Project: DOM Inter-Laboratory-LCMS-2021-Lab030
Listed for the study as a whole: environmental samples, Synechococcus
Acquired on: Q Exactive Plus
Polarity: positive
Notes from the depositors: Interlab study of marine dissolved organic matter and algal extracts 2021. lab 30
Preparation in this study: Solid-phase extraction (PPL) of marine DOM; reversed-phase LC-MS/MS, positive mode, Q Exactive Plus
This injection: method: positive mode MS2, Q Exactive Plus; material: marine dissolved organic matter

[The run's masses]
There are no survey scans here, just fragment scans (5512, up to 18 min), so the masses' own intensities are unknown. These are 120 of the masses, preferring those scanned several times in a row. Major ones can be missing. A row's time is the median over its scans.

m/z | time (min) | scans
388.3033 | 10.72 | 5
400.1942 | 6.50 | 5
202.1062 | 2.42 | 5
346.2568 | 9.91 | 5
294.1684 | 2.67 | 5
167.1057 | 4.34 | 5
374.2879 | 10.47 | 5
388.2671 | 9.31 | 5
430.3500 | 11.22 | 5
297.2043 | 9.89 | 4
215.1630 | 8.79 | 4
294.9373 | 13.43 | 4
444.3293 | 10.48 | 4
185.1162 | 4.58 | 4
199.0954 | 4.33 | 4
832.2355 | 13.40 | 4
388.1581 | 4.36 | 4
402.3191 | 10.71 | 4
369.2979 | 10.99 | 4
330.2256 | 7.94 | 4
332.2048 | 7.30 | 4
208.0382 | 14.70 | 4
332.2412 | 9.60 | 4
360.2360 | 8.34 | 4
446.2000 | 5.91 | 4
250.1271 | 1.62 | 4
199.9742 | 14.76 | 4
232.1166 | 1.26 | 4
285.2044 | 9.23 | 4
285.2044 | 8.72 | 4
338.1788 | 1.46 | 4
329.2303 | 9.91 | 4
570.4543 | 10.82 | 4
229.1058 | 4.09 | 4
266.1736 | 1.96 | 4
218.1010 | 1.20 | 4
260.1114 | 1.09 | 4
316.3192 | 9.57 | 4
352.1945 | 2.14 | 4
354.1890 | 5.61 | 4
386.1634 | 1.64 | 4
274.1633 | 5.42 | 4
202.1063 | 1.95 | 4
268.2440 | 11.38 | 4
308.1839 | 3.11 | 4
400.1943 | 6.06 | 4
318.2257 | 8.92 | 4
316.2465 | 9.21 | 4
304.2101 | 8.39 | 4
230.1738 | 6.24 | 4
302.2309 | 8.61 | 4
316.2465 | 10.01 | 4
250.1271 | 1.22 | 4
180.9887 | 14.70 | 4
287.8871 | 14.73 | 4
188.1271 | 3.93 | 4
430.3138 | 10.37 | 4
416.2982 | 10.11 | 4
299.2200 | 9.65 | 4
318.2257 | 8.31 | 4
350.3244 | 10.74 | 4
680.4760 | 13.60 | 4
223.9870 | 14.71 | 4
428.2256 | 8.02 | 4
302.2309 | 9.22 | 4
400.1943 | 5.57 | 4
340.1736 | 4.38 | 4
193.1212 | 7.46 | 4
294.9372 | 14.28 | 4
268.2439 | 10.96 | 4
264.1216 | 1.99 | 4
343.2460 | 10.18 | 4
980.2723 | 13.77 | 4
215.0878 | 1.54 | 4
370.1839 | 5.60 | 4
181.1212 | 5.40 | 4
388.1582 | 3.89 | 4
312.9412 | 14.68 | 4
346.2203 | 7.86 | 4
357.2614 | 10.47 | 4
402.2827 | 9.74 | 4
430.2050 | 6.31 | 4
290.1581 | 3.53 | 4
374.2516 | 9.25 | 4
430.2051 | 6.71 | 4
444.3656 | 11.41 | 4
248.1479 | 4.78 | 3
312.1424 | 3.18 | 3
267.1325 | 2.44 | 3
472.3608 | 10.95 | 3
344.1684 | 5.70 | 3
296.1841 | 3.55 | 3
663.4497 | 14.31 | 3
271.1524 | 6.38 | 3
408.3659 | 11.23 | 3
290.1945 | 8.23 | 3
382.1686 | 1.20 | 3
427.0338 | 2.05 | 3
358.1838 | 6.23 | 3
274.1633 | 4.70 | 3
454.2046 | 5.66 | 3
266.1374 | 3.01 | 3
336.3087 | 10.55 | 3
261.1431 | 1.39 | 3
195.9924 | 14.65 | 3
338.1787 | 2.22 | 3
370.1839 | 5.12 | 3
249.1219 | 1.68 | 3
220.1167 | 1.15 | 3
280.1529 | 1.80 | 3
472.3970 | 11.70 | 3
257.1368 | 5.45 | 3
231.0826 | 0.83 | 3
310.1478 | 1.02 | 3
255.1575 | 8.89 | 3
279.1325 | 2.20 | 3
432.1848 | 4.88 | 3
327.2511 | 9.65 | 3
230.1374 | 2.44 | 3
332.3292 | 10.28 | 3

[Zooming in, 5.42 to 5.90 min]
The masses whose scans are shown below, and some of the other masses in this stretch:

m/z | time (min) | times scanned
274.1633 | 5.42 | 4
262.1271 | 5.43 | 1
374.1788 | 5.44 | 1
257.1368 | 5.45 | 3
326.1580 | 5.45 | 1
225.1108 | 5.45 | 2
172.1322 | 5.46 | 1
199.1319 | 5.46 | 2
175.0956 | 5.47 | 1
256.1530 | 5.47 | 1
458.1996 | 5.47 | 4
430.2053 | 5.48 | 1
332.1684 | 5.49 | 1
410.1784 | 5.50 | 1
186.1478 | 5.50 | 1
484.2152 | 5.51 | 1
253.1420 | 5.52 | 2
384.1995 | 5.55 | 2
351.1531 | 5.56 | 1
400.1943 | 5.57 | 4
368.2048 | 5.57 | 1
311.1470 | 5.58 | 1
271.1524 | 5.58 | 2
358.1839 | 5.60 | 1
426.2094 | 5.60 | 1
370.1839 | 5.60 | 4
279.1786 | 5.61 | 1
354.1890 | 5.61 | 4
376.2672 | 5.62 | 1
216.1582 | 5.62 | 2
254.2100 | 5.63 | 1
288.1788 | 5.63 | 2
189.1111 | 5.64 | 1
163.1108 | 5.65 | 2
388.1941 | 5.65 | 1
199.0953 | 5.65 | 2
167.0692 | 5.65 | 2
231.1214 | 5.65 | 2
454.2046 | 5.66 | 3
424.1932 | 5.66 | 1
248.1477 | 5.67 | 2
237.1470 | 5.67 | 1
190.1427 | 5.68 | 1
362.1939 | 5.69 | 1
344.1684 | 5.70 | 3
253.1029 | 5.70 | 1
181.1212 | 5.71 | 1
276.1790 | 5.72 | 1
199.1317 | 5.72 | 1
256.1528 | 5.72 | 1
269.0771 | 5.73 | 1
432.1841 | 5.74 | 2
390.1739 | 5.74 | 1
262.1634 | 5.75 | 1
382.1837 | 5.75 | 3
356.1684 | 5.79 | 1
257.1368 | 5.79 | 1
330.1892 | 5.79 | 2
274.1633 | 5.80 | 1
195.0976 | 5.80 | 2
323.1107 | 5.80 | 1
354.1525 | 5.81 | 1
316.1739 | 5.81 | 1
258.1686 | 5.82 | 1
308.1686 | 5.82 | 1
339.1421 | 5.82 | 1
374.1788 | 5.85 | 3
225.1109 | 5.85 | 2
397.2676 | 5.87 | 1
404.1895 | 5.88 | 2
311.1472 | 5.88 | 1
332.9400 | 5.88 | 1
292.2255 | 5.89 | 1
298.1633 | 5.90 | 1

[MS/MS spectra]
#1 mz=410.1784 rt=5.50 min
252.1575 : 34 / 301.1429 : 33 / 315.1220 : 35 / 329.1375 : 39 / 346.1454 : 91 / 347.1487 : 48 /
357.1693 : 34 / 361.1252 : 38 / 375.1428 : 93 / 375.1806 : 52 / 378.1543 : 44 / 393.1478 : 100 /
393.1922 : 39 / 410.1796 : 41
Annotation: Composition C20H28NO8+; not identified further.

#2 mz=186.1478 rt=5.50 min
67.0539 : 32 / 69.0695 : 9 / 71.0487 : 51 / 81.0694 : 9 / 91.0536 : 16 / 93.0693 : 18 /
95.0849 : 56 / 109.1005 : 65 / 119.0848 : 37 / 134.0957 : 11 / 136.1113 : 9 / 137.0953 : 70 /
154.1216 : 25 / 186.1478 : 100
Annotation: Composition C10H20NO2+; not identified further.
Assigned peaks:
- 67.0539 C5H7+ loss of C5H13NO2
- 69.0695 C5H9+ loss of C5H11NO2
- 71.0487 C4H7O+ loss of C6H13NO
- 81.0694 C6H9+ loss of C4H11NO2
- 91.0536 C7H7+
- 93.0693 C7H9+
- 95.0849 C7H11+ loss of C3H9NO2
- 109.1005 C8H13+ loss of C2H7NO2
- 119.0848 C9H11+
- 134.0957 C9H12N+
- 136.1113 C9H14N+
- 137.0953 C9H13O+
- 154.1216 C9H16NO+ loss of CH4O
- 186.1478 C10H20NO2+ (precursor)

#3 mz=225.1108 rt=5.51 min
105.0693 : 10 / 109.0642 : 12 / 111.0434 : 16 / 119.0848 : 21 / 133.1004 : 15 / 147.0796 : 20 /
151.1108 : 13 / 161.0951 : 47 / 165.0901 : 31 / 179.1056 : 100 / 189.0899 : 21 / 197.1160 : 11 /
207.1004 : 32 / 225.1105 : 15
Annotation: Composition C12H17O4+; not identified further.
Assigned peaks:
- 105.0693 C8H9+ loss of C4H8O4
- 109.0642 C7H9O+ loss of C5H8O3
- 111.0434 C6H7O2+ loss of C6H10O2
- 119.0848 C9H11+ loss of C3H6O4
- 133.1004 C10H13+ loss of C2H4O4
- 147.0796 C10H11O+ loss of C2H6O3
- 151.1108 C10H15O+ loss of C2H2O3
- 161.0951 C11H13O+ loss of CH2O2 + H2O
- 165.0901 C10H13O2+ loss of C2H4O2
- 179.1056 C11H15O2+ loss of CH2O2
- 189.0899 C12H13O2+ loss of 2 H2O
- 197.1160 C11H17O3+ loss of CO
- 207.1004 C12H15O3+ loss of H2O
- 225.1105 C12H17O4+ (precursor)

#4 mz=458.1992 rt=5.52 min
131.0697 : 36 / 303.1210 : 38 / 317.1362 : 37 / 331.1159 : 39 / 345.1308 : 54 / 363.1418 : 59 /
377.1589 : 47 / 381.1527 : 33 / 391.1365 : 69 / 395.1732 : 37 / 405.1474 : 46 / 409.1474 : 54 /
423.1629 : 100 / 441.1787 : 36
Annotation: Likely formula C21H28O10 ([M+NH4]+, ion C21H32NO10+).
Assigned peaks:
- 131.0697 C6H11O3+
- 317.1362 C18H21O5+
- 331.1159 C18H19O6+
- 345.1308 C19H21O6+
- 363.1418 C19H23O7+
- 381.1527 C19H25O8+ loss of C2H7NO2
- 391.1365 C20H23O8+
- 409.1474 C20H25O9+
- 423.1629 C21H27O9+ loss of H2O + NH3

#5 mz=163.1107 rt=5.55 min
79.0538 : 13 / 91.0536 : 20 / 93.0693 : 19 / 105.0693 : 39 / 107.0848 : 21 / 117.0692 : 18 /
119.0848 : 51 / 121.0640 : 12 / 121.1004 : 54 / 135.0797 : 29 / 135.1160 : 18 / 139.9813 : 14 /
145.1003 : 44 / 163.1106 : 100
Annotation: Composition C11H15O+; not identified further.
Assigned peaks:
- 79.0538 C6H7+ loss of C5H8O
- 91.0536 C7H7+ loss of C4H8O
- 93.0693 C7H9+ loss of C4H6O
- 105.0693 C8H9+ loss of C3H6O
- 107.0848 C8H11+ loss of C3H4O
- 117.0692 C9H9+ loss of C2H6O
- 119.0848 C9H11+ loss of C2H4O
- 121.0640 C8H9O+ loss of C3H6
- 121.1004 C9H13+ loss of C2H2O
- 135.0797 C9H11O+ loss of C2H4
- 135.1160 C10H15+ loss of CO
- 145.1003 C11H13+ loss of H2O

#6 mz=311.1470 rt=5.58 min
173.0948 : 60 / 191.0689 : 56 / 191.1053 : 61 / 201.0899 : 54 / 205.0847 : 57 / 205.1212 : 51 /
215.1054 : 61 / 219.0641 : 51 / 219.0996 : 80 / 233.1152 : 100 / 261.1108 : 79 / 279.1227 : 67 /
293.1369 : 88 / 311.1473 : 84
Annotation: Likely formula C16H22O6 ([M+H]+, ion C16H23O6+).
Assigned peaks:
- 173.0948 C12H13O+ loss of C4H10O5
- 191.0689 C11H11O3+ loss of C5H12O3
- 191.1053 C12H15O2+ loss of C4H8O4
- 201.0899 C13H13O2+
- 205.0847 C12H13O3+ loss of C4H10O3
- 205.1212 C13H17O2+ loss of C3H6O4
- 215.1054 C14H15O2+
- 219.0996 C13H15O3+ loss of C3H8O3
- 233.1152 C14H17O3+ loss of C2H6O3
- 261.1108 C15H17O4+
- 293.1369 C16H21O5+ loss of H2O
- 311.1473 C16H23O6+ (precursor)

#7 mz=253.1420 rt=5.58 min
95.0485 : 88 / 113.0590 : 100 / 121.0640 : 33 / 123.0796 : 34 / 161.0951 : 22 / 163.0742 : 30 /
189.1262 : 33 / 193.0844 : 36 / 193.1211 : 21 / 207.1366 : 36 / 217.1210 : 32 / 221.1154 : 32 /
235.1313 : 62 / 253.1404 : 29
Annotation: Composition C14H21O4+; not identified further.
Assigned peaks:
- 95.0485 C6H7O+ loss of C8H14O3
- 113.0590 C6H9O2+ loss of C8H12O2
- 121.0640 C8H9O+ loss of C6H12O3
- 123.0796 C8H11O+ loss of C6H10O3
- 161.0951 C11H13O+ loss of C3H8O3
- 163.0742 C10H11O2+ loss of C4H10O2
- 189.1262 C13H17O+ loss of CH2O2 + H2O
- 193.0844 C11H13O3+ loss of C3H8O
- 193.1211 C12H17O2+ loss of C2H4O2
- 207.1366 C13H19O2+ loss of CH2O2
- 217.1210 C14H17O2+ loss of 2 H2O
- 221.1154 C13H17O3+ loss of CH4O
- 235.1313 C14H19O3+ loss of H2O
- 253.1404 C14H21O4+ (precursor)

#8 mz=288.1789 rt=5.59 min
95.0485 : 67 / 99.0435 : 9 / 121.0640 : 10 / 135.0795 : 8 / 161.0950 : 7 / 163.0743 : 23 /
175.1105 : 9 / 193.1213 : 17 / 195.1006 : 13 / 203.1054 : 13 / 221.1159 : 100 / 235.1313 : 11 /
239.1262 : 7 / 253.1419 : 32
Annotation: Likely formula C14H22O5 ([M+NH4]+, ion C14H26NO5+).
Assigned peaks:
- 95.0485 C6H7O+ loss of C8H19NO4
- 99.0435 C5H7O2+ loss of C9H19NO3
- 121.0640 C8H9O+
- 135.0795 C9H11O+
- 161.0950 C11H13O+
- 175.1105 C12H15O+
- 193.1213 C12H17O2+
- 195.1006 C11H15O3+
- 203.1054 C13H15O2+
- 221.1159 C13H17O3+
- 235.1313 C14H19O3+ loss of 2 H2O + NH3
- 239.1262 C13H19O4+
- 253.1419 C14H21O4+ loss of H2O + NH3

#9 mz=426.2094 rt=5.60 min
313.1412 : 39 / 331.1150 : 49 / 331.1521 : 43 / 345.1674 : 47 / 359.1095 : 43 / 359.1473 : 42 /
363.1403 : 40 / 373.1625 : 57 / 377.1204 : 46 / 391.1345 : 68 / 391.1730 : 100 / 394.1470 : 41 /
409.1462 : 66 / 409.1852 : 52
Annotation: Likely formula C21H28O8 ([M+NH4]+, ion C21H32NO8+).
Assigned peaks:
- 313.1412 C19H21O4+
- 331.1150 C18H19O6+
- 331.1521 C19H23O5+
- 345.1674 C20H25O5+
- 359.1473 C20H23O6+
- 373.1625 C21H25O6+ loss of 2 H2O + NH3
- 391.1730 C21H27O7+ loss of H2O + NH3

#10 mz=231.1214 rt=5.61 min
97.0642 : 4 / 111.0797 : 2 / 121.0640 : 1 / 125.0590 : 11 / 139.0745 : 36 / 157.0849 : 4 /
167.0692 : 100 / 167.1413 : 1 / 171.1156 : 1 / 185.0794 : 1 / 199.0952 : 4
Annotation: Likely formula C11H18O5 ([M+H]+, ion C11H19O5+).
Assigned peaks:
- 125.0590 C7H9O2+ loss of C4H10O3
- 139.0745 C8H11O2+ loss of C3H8O3
- 167.0692 C9H11O3+
- 199.0952 C10H15O4+ loss of CH4O

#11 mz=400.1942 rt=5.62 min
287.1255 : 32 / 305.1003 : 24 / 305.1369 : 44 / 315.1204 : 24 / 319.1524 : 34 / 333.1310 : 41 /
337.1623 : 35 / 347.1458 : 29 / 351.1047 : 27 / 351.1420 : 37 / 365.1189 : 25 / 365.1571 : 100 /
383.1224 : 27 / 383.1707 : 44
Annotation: Likely formula C19H26O8 ([M+NH4]+, ion C19H30NO8+).
Assigned peaks:
- 287.1255 C17H19O4+
- 305.1003 C16H17O6+
- 305.1369 C17H21O5+
- 315.1204 C18H19O5+
- 319.1524 C18H23O5+
- 333.1310 C18H21O6+
- 337.1623 C18H25O6+ loss of CH5NO2
- 351.1420 C18H23O7+
- 365.1571 C19H25O7+ loss of H2O + NH3

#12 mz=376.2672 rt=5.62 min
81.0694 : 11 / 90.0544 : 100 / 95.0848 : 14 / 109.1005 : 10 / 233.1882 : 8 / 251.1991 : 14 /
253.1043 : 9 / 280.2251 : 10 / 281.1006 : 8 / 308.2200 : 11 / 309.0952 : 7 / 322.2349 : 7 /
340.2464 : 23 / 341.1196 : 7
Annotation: Likely formula C19H37NO6 ([M+H]+, ion C19H38NO6+). Class: Carboxylic acids and derivatives.
Assigned peaks:
- 81.0694 C6H9+
- 90.0544 C3H8NO2+
- 95.0848 C7H11+
- 109.1005 C8H13+
- 233.1882 C16H25O+
- 251.1991 C16H27O2+
- 280.2251 C17H30NO2+
- 308.2200 C18H30NO3+
- 322.2349 C19H32NO3+ loss of 3 H2O
- 340.2464 C19H34NO4+ loss of 2 H2O

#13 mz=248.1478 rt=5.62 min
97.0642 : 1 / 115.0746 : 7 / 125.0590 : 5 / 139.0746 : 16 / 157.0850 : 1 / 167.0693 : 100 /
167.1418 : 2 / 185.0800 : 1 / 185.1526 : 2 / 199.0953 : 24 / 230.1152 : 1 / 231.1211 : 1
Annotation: Comes out with scan 10, and together they fit one molecule, C11H18O5, as [M+H]+ there and [M+NH4]+ here. The ion is then C11H22NO5+.
Assigned peaks:
- 115.0746 C6H11O2+ loss of C5H11NO3
- 125.0590 C7H9O2+
- 139.0746 C8H11O2+
- 167.0693 C9H11O3+
- 199.0953 C10H15O4+

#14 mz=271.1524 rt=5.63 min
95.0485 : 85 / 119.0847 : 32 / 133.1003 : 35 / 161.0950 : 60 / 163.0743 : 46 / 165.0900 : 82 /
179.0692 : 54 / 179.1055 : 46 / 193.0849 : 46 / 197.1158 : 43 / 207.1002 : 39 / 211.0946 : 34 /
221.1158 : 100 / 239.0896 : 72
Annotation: Likely formula C14H22O5 ([M+H]+, ion C14H23O5+).
Assigned peaks:
- 95.0485 C6H7O+ loss of C8H16O4
- 119.0847 C9H11+ loss of C5H12O5
- 133.1003 C10H13+ loss of C4H10O5
- 161.0950 C11H13O+
- 165.0900 C10H13O2+ loss of C4H10O3
- 179.1055 C11H15O2+ loss of C3H8O3
- 193.0849 C11H13O3+
- 197.1158 C11H17O3+ loss of C3H6O2
- 207.1002 C12H15O3+
- 211.0946 C11H15O4+ loss of C3H8O
- 221.1158 C13H17O3+

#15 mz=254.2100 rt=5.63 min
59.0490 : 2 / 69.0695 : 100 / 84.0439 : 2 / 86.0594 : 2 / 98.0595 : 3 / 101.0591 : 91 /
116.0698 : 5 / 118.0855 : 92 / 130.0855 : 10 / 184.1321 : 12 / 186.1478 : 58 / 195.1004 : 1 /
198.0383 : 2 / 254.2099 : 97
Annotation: Composition C15H28NO2+; not identified further.
Assigned peaks:
- 69.0695 C5H9+ loss of C10H19NO2
- 101.0591 C5H9O2+ loss of C10H19N
- 116.0698 C5H10NO2+ loss of C10H18
- 118.0855 C5H12NO2+ loss of C10H16
- 130.0855 C6H12NO2+ loss of C9H16
- 184.1321 C10H18NO2+ loss of C5H10
- 186.1478 C10H20NO2+ loss of C5H8
- 254.2099 C15H28NO2+ (precursor)

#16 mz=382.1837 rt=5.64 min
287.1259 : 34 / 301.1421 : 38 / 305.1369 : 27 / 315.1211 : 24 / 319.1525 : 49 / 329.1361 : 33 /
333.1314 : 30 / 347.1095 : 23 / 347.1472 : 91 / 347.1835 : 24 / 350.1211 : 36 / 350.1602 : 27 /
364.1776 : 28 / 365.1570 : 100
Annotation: Likely formula C19H24O7 ([M+NH4]+, ion C19H28NO7+).
Assigned peaks:
- 287.1259 C17H19O4+
- 301.1421 C18H21O4+
- 305.1369 C17H21O5+ loss of C2H7NO2
- 315.1211 C18H19O5+
- 319.1525 C18H23O5+ loss of CH5NO2
- 329.1361 C19H21O5+ loss of 2 H2O + NH3
- 333.1314 C18H21O6+
- 347.1472 C19H23O6+ loss of H2O + NH3
- 365.1570 C19H25O7+ loss of NH3

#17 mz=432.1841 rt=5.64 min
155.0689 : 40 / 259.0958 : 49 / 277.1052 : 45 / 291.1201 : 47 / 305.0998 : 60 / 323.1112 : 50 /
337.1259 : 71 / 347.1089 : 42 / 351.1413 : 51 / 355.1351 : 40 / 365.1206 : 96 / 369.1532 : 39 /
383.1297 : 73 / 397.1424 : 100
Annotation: Likely formula C19H26O10 ([M+NH4]+, ion C19H30NO10+).
Assigned peaks:
- 155.0689 C8H11O3+
- 291.1201 C16H19O5+
- 305.0998 C16H17O6+
- 323.1112 C16H19O7+
- 337.1259 C17H21O7+
- 351.1413 C18H23O7+
- 365.1206 C18H21O8+
- 369.1532 C18H25O8+ loss of CH5NO2

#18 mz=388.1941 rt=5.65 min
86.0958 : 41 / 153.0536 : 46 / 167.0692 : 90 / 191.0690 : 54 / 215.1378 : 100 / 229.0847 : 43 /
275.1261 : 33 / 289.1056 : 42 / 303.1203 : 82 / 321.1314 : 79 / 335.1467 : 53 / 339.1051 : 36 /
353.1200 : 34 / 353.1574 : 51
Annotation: Composition C18H30NO8+; not identified further.
Assigned peaks:
- 153.0536 C8H9O3+
- 167.0692 C9H11O3+
- 191.0690 C11H11O3+
- 275.1261 C16H19O4+
- 289.1056 C16H17O5+
- 303.1203 C17H19O5+
- 321.1314 C17H21O6+
- 335.1467 C18H23O6+ loss of 2 H2O + NH3
- 353.1574 C18H25O7+ loss of H2O + NH3

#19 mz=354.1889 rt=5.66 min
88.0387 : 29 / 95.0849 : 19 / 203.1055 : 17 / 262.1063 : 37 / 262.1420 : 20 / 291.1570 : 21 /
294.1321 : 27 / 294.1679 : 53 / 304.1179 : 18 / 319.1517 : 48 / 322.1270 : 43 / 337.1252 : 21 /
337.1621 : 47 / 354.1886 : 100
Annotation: Composition C18H28NO6+; not identified further.
Assigned peaks:
- 95.0849 C7H11+
- 203.1055 C13H15O2+ loss of C5H13NO4
- 262.1420 C15H20NO3+ loss of C3H8O3
- 291.1570 C17H23O4+ loss of CH5NO2
- 294.1321 C15H20NO5+ loss of C3H8O
- 294.1679 C16H24NO4+ loss of C2H4O2
- 319.1517 C18H23O5+ loss of H2O + NH3
- 337.1621 C18H25O6+ loss of NH3
- 354.1886 C18H28NO6+ (precursor)

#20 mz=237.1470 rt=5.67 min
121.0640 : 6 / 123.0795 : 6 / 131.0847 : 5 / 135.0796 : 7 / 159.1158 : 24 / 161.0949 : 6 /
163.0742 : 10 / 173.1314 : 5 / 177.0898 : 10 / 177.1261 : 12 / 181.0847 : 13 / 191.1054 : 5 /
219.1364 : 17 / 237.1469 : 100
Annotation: Likely formula C14H20O3 ([M+H]+, ion C14H21O3+).
Assigned peaks:
- 121.0640 C8H9O+ loss of C6H12O2
- 123.0795 C8H11O+ loss of C6H10O2
- 131.0847 C10H11+ loss of C4H10O3
- 135.0796 C9H11O+ loss of C5H10O2
- 159.1158 C12H15+ loss of C2H6O3
- 161.0949 C11H13O+ loss of C3H8O2
- 163.0742 C10H11O2+ loss of C4H10O
- 173.1314 C13H17+ loss of CH2O2 + H2O
- 177.0898 C11H13O2+ loss of C3H8O
- 177.1261 C12H17O+ loss of C2H4O2
- 181.0847 C10H13O3+ loss of C4H8
- 191.1054 C12H15O2+ loss of C2H6O
- 219.1364 C14H19O2+ loss of H2O
- 237.1469 C14H21O3+ (precursor)

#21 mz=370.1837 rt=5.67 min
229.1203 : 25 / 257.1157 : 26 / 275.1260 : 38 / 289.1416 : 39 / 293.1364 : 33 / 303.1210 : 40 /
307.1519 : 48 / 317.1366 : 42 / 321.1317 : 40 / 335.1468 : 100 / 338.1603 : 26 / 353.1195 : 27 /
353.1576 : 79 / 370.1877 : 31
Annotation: Composition C18H28NO7+; not identified further.
Assigned peaks:
- 229.1203 C15H17O2+
- 257.1157 C16H17O3+
- 275.1260 C16H19O4+
- 289.1416 C17H21O4+
- 293.1364 C16H21O5+ loss of C2H7NO2
- 303.1210 C17H19O5+
- 307.1519 C17H23O5+ loss of CH5NO2
- 317.1366 C18H21O5+ loss of 2 H2O + NH3
- 321.1317 C17H21O6+
- 335.1468 C18H23O6+ loss of H2O + NH3
- 353.1576 C18H25O7+ loss of NH3
- 370.1877 C18H28NO7+ (precursor)

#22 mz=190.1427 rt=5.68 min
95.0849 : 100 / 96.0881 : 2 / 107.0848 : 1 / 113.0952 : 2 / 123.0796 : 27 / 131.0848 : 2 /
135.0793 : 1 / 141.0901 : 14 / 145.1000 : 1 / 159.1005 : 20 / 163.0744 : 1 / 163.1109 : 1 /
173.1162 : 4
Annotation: Composition C9H20NO3+; not identified further.
Assigned peaks:
- 95.0849 C7H11+
- 123.0796 C8H11O+
- 141.0901 C8H13O2+
- 159.1005 C8H15O3+ loss of CH5N

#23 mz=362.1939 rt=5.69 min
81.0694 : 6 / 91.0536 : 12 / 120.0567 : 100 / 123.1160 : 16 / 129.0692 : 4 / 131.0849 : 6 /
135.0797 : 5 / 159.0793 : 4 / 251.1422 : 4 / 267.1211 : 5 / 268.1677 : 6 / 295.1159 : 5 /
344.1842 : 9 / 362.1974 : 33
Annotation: Composition C20H28NO5+; not identified further.
Assigned peaks:
- 81.0694 C6H9+
- 91.0536 C7H7+
- 120.0567 C8H8O+•
- 123.1160 C9H15+
- 129.0692 C10H9+
- 131.0849 C10H11+
- 135.0797 C9H11O+
- 159.0793 C11H11O+
- 251.1422 C18H19O+
- 267.1211 C14H19O5+ loss of C6H9N
- 268.1677 C18H22NO+ loss of C2H6O4
- 344.1842 C20H26NO4+ loss of H2O
- 362.1974 C20H28NO5+ (precursor)

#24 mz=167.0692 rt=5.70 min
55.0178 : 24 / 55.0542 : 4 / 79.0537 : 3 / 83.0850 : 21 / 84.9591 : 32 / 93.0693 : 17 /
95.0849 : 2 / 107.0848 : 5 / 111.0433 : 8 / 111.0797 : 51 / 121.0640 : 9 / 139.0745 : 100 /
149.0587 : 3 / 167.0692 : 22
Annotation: Composition C9H11O3+; not identified further.
Assigned peaks:
- 55.0178 C3H3O+ loss of C6H8O2
- 55.0542 C4H7+ loss of C5H4O3
- 83.0850 C6H11+ loss of C3O3
- 93.0693 C7H9+ loss of C2H2O3
- 111.0433 C6H7O2+ loss of C3H4O
- 111.0797 C7H11O+ loss of C2O2
- 121.0640 C8H9O+ loss of CH2O2
- 139.0745 C8H11O2+ loss of CO
- 167.0692 C9H11O3+ (precursor)

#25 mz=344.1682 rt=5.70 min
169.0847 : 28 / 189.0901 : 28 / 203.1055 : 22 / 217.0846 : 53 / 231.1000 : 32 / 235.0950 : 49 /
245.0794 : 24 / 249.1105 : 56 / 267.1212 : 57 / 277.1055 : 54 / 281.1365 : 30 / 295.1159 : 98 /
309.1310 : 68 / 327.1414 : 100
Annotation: Likely formula C16H22O7 ([M+NH4]+, ion C16H26NO7+).
Assigned peaks:
- 169.0847 C9H13O3+ loss of C7H13NO4
- 189.0901 C12H13O2+
- 203.1055 C13H15O2+
- 217.0846 C13H13O3+
- 231.1000 C14H15O3+
- 235.0950 C13H15O4+
- 245.0794 C14H13O4+
- 249.1105 C14H17O4+
- 267.1212 C14H19O5+ loss of C2H7NO2
- 277.1055 C15H17O5+
- 281.1365 C15H21O5+ loss of CH5NO2
- 295.1159 C15H19O6+
- 309.1310 C16H21O6+ loss of H2O + NH3
- 327.1414 C16H23O7+ loss of NH3

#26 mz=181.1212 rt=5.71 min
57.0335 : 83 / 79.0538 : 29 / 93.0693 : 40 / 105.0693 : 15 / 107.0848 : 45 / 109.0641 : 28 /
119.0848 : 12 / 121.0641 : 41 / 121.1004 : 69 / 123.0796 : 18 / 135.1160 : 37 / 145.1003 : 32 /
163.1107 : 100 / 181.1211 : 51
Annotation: Composition C11H17O2+; not identified further. Class: Benzofurans. Possibly formed in the source.
Assigned peaks:
- 57.0335 C3H5O+ loss of C8H12O
- 79.0538 C6H7+ loss of C5H10O2
- 93.0693 C7H9+ loss of C4H8O2
- 105.0693 C8H9+ loss of C3H8O2
- 107.0848 C8H11+ loss of C3H6O2
- 109.0641 C7H9O+ loss of C4H8O
- 119.0848 C9H11+ loss of C2H6O2
- 121.0641 C8H9O+ loss of C3H8O
- 121.1004 C9H13+ loss of C2H4O2
- 123.0796 C8H11O+ loss of C3H6O
- 135.1160 C10H15+ loss of CH2O2
- 145.1003 C11H13+ loss of 2 H2O
- 163.1107 C11H15O+ loss of H2O
- 181.1211 C11H17O2+ (precursor)

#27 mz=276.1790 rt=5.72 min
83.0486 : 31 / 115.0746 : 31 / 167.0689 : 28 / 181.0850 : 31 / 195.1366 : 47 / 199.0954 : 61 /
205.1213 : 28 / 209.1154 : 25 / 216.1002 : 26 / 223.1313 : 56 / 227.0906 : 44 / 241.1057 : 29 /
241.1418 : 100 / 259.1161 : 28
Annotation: Likely formula C13H22O5 ([M+NH4]+, ion C13H26NO5+).
Assigned peaks:
- 83.0486 C5H7O+ loss of C8H19NO4
- 115.0746 C6H11O2+ loss of C7H15NO3
- 181.0850 C10H13O3+
- 195.1366 C12H19O2+
- 199.0954 C10H15O4+
- 205.1213 C13H17O2+
- 209.1154 C12H17O3+
- 223.1313 C13H19O3+ loss of 2 H2O + NH3
- 241.1418 C13H21O4+ loss of H2O + NH3

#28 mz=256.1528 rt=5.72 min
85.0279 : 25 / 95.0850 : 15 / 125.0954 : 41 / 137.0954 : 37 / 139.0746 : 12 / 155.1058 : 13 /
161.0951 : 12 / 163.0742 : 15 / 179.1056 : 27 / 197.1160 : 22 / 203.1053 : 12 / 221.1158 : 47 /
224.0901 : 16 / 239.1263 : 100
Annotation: Composition C13H22NO4+; not identified further.
Assigned peaks:
- 85.0279 C4H5O2+ loss of C9H17NO2
- 95.0850 C7H11+ loss of C6H11NO4
- 125.0954 C8H13O+ loss of C5H9NO3
- 137.0954 C9H13O+ loss of C4H9NO3
- 139.0746 C8H11O2+ loss of C5H11NO2
- 155.1058 C9H15O2+ loss of C4H7NO2
- 161.0951 C11H13O+
- 163.0742 C10H11O2+
- 179.1056 C11H15O2+ loss of C2H7NO2
- 197.1160 C11H17O3+ loss of C2H5NO
- 203.1053 C13H15O2+ loss of 2 H2O + NH3
- 221.1158 C13H17O3+ loss of H2O + NH3
- 239.1263 C13H19O4+ loss of NH3

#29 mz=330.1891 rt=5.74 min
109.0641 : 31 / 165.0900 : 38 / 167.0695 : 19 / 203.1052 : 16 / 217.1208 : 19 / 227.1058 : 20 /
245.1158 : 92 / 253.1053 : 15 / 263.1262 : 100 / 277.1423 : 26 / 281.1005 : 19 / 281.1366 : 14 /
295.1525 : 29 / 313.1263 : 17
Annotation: Likely formula C16H24O6 ([M+NH4]+, ion C16H28NO6+).
Assigned peaks:
- 109.0641 C7H9O+
- 165.0900 C10H13O2+ loss of C6H15NO4
- 167.0695 C9H11O3+ loss of C7H17NO3
- 203.1052 C13H15O2+
- 217.1208 C14H17O2+
- 227.1058 C15H15O2+
- 245.1158 C15H17O3+
- 253.1053 C13H17O5+
- 263.1262 C15H19O4+
- 277.1423 C16H21O4+ loss of 2 H2O + NH3
- 281.1366 C15H21O5+
- 295.1525 C16H23O5+ loss of H2O + NH3

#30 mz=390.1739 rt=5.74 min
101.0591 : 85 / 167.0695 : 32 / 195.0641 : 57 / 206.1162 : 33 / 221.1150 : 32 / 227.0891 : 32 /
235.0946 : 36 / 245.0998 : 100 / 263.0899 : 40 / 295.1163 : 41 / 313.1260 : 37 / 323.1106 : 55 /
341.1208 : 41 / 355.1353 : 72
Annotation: Composition C17H28NO9+; not identified further.
Assigned peaks:
- 101.0591 C5H9O2+
- 167.0695 C9H11O3+
- 195.0641 C10H11O4+ loss of C7H17NO5
- 206.1162 C12H16NO2+ loss of C5H12O7
- 221.1150 C13H17O3+ loss of C4H11NO6
- 227.0891 C11H15O5+ loss of C6H13NO4
- 245.0998 C11H17O6+ loss of C6H11NO3
- 263.0899 C14H15O5+
- 295.1163 C15H19O6+
- 313.1260 C15H21O7+ loss of C2H7NO2
- 323.1106 C16H19O7+
- 341.1208 C16H21O8+

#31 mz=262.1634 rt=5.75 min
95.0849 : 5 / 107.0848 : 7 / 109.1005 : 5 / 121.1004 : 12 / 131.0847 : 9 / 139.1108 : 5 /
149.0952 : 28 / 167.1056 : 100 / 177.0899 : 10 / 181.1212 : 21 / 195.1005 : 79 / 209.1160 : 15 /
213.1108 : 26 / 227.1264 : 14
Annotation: Likely formula C12H20O5 ([M+NH4]+, ion C12H24NO5+).
Assigned peaks:
- 95.0849 C7H11+ loss of C5H13NO5
- 107.0848 C8H11+
- 109.1005 C8H13+ loss of C4H11NO5
- 121.1004 C9H13+
- 131.0847 C10H11+
- 139.1108 C9H15O+ loss of C3H9NO4
- 149.0952 C10H13O+
- 167.1056 C10H15O2+
- 177.0899 C11H13O2+
- 181.1212 C11H17O2+
- 195.1005 C11H15O3+
- 209.1160 C12H17O3+ loss of 2 H2O + NH3
- 213.1108 C11H17O4+
- 227.1264 C12H19O4+ loss of H2O + NH3

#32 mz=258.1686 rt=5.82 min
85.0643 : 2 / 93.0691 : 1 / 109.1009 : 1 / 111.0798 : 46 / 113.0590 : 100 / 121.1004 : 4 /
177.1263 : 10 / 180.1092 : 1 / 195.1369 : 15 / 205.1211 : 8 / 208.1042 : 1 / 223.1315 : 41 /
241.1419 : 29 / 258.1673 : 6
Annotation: Composition C13H24NO4+; not identified further. Class: Lactones.
Assigned peaks:
- 111.0798 C7H11O+ loss of C6H13NO3
- 113.0590 C6H9O2+ loss of C7H15NO2
- 177.1263 C12H17O+
- 195.1369 C12H19O2+ loss of CH5NO2
- 205.1211 C13H17O2+ loss of 2 H2O + NH3
- 223.1315 C13H19O3+ loss of H2O + NH3
- 241.1419 C13H21O4+ loss of NH3
- 258.1673 C13H24NO4+ (precursor)

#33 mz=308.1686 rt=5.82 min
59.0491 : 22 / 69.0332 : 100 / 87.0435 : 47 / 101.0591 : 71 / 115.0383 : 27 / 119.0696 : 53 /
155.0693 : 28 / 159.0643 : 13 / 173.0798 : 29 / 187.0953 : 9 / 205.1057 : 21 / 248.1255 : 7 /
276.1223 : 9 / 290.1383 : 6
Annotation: Likely formula C13H22O7 ([M+NH4]+, ion C13H26NO7+). Class: Carboxylic acids and derivatives.
Candidates for C13H22O7 [M+NH4]+, with the chance of each:
- COC(=O)CC(C)OC(=O)CC(C)OC(=O)CC(C)O, p=46%
- not listed, p=54%
Assigned peaks:
- 59.0491 C3H7O+
- 69.0332 C4H5O+
- 87.0435 C4H7O2+
- 101.0591 C5H9O2+
- 115.0383 C5H7O3+ loss of C8H19NO4
- 119.0696 C5H11O3+ loss of C8H15NO4
- 155.0693 C8H11O3+
- 159.0643 C7H11O4+ loss of C6H15NO3
- 173.0798 C8H13O4+ loss of C5H13NO3
- 187.0953 C9H15O4+ loss of C4H11NO3
- 205.1057 C9H17O5+ loss of C4H9NO2

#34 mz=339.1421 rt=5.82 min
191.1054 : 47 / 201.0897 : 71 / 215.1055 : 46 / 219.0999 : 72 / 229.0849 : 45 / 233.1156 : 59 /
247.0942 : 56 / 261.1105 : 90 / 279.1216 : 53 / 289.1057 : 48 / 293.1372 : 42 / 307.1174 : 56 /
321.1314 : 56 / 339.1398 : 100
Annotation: Composition C17H23O7+; not identified further.
Assigned peaks:
- 191.1054 C12H15O2+ loss of C5H8O5
- 201.0897 C13H13O2+ loss of C4H10O5
- 215.1055 C14H15O2+ loss of C3H8O5
- 219.0999 C13H15O3+ loss of C4H8O4
- 229.0849 C14H13O3+
- 233.1156 C14H17O3+ loss of C3H6O4
- 247.0942 C14H15O4+ loss of C3H8O3
- 261.1105 C15H17O4+ loss of C2H6O3
- 279.1216 C15H19O5+ loss of C2H4O2
- 289.1057 C16H17O5+
- 293.1372 C16H21O5+ loss of CH2O2
- 321.1314 C17H21O6+ loss of H2O
- 339.1398 C17H23O7+ (precursor)

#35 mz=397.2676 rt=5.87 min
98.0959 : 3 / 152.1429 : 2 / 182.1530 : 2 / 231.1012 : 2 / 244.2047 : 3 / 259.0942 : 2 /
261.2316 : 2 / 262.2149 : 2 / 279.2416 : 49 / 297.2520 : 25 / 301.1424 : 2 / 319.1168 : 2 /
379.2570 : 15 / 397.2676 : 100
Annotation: Best ion formula, uncertain: C21H37N2O5+.
Assigned peaks:
- 98.0959 C6H12N+
- 182.1530 C11H20NO+
- 244.2047 C17H26N+ loss of C4H11NO5
- 261.2316 C17H29N2+ loss of C4H8O5
- 262.2149 C17H28NO+ loss of C4H9NO4
- 279.2416 C17H31N2O+ loss of C4H6O4
- 297.2520 C17H33N2O2+ loss of C4H4O3
- 379.2570 C21H35N2O4+ loss of H2O
- 397.2676 C21H37N2O5+ (precursor)

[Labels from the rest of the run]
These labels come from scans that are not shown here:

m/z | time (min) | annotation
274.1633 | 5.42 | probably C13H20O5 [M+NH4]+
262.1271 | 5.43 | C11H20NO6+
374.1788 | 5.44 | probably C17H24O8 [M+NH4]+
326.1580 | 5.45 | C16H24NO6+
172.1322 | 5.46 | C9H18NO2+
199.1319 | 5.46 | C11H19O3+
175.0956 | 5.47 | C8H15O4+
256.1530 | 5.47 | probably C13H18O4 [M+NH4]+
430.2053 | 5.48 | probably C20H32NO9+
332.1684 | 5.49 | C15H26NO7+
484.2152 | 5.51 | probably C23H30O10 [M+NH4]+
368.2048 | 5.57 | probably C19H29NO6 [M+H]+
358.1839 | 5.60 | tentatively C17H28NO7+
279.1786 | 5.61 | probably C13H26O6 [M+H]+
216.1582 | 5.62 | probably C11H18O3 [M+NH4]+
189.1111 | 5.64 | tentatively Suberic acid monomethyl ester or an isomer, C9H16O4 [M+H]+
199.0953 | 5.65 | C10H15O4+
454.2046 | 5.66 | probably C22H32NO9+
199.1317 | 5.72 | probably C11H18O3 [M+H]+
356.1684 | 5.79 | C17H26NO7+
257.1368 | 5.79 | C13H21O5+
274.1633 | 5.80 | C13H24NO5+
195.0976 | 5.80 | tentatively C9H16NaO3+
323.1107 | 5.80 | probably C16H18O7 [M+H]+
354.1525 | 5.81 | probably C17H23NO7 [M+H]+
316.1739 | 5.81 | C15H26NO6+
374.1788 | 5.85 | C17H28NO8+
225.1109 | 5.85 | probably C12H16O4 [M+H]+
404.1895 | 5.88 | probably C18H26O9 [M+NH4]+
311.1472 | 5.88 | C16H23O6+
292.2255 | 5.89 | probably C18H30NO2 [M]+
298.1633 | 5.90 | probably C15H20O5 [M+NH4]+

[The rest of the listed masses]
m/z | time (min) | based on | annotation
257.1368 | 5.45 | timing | probably [M+H]+ of the molecule that gives 274.1633 (C13H20O5)
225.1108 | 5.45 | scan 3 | C12H17O4+
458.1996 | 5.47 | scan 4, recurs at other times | probably C21H28O10 [M+NH4]+ (perhaps background, or a peak's tail)
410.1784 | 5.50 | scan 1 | probably C20H28NO8+
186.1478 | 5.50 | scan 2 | C10H20NO2+
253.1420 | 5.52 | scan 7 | C14H21O4+
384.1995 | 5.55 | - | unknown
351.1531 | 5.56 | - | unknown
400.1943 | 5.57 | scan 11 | probably C19H26O8 [M+NH4]+
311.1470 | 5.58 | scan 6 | probably C16H22O6 [M+H]+
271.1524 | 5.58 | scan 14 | probably C14H22O5 [M+H]+
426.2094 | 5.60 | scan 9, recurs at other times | probably C21H28O8 [M+NH4]+ (perhaps background, or a peak's tail)
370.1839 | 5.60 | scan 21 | C18H28NO7+
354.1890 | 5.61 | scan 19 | C18H28NO6+
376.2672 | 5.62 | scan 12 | probably C19H37NO6 [M+H]+
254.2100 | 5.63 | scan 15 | C15H28NO2+
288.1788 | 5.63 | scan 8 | probably C14H22O5 [M+NH4]+
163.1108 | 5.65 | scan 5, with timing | probably [M+H-2H2O]+ of the molecule that gives 216.1582 (C11H18O3)
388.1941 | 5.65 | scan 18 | C18H30NO8+
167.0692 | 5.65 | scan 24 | C9H11O3+
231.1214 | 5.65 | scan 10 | probably C11H18O5 [M+H]+
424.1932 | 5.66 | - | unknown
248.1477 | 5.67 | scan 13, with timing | probably [M+NH4]+ of the molecule that gives 231.1214 (C11H18O5)
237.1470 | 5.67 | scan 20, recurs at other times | probably C14H20O3 [M+H]+ (perhaps background, or a peak's tail)
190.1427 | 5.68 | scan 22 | C9H20NO3+
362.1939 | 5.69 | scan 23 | C20H28NO5+
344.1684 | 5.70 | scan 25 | probably C16H22O7 [M+NH4]+
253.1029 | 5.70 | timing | probably [M+Na]+ of the molecule that gives 231.1214 (C11H18O5)
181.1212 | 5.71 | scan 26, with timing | probably [M+H-H2O]+ of the molecule that gives 199.1317 (C11H18O3)
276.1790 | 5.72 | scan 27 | probably C13H22O5 [M+NH4]+
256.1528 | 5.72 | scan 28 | C13H22NO4+
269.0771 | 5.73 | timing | probably [M+K]+ of the molecule that gives 231.1214 (C11H18O5)
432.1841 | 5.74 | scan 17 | probably C19H26O10 [M+NH4]+
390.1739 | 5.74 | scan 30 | C17H28NO9+
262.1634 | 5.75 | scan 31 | probably C12H20O5 [M+NH4]+
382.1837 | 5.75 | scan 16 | probably C19H24O7 [M+NH4]+
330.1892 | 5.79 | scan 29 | probably C16H24O6 [M+NH4]+
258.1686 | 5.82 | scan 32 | C13H24NO4+
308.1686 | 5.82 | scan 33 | probably C13H22O7 [M+NH4]+
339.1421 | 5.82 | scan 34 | C17H23O7+
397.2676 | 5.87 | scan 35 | tentatively C21H37N2O5+
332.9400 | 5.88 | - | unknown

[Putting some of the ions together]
- At 5.42 min, 2 masses probably come from one molecule, C13H20O5: 274.1633 [M+NH4]+ and 257.1368 [M+H]+.
- At 5.62 min, 2 masses probably come from one molecule, C11H18O3: 216.1582 [M+NH4]+ and 163.1108 [M+H-2H2O]+.
- At 5.65 min, 4 masses probably come from one molecule, C11H18O5: 231.1214 [M+H]+, 253.1029 [M+Na]+, 248.1477 [M+NH4]+ and 269.0771 [M+K]+.
- At 5.72 min, 2 masses probably come from one molecule, C11H18O3: 199.1317 [M+H]+ and 181.1212 [M+H-H2O]+.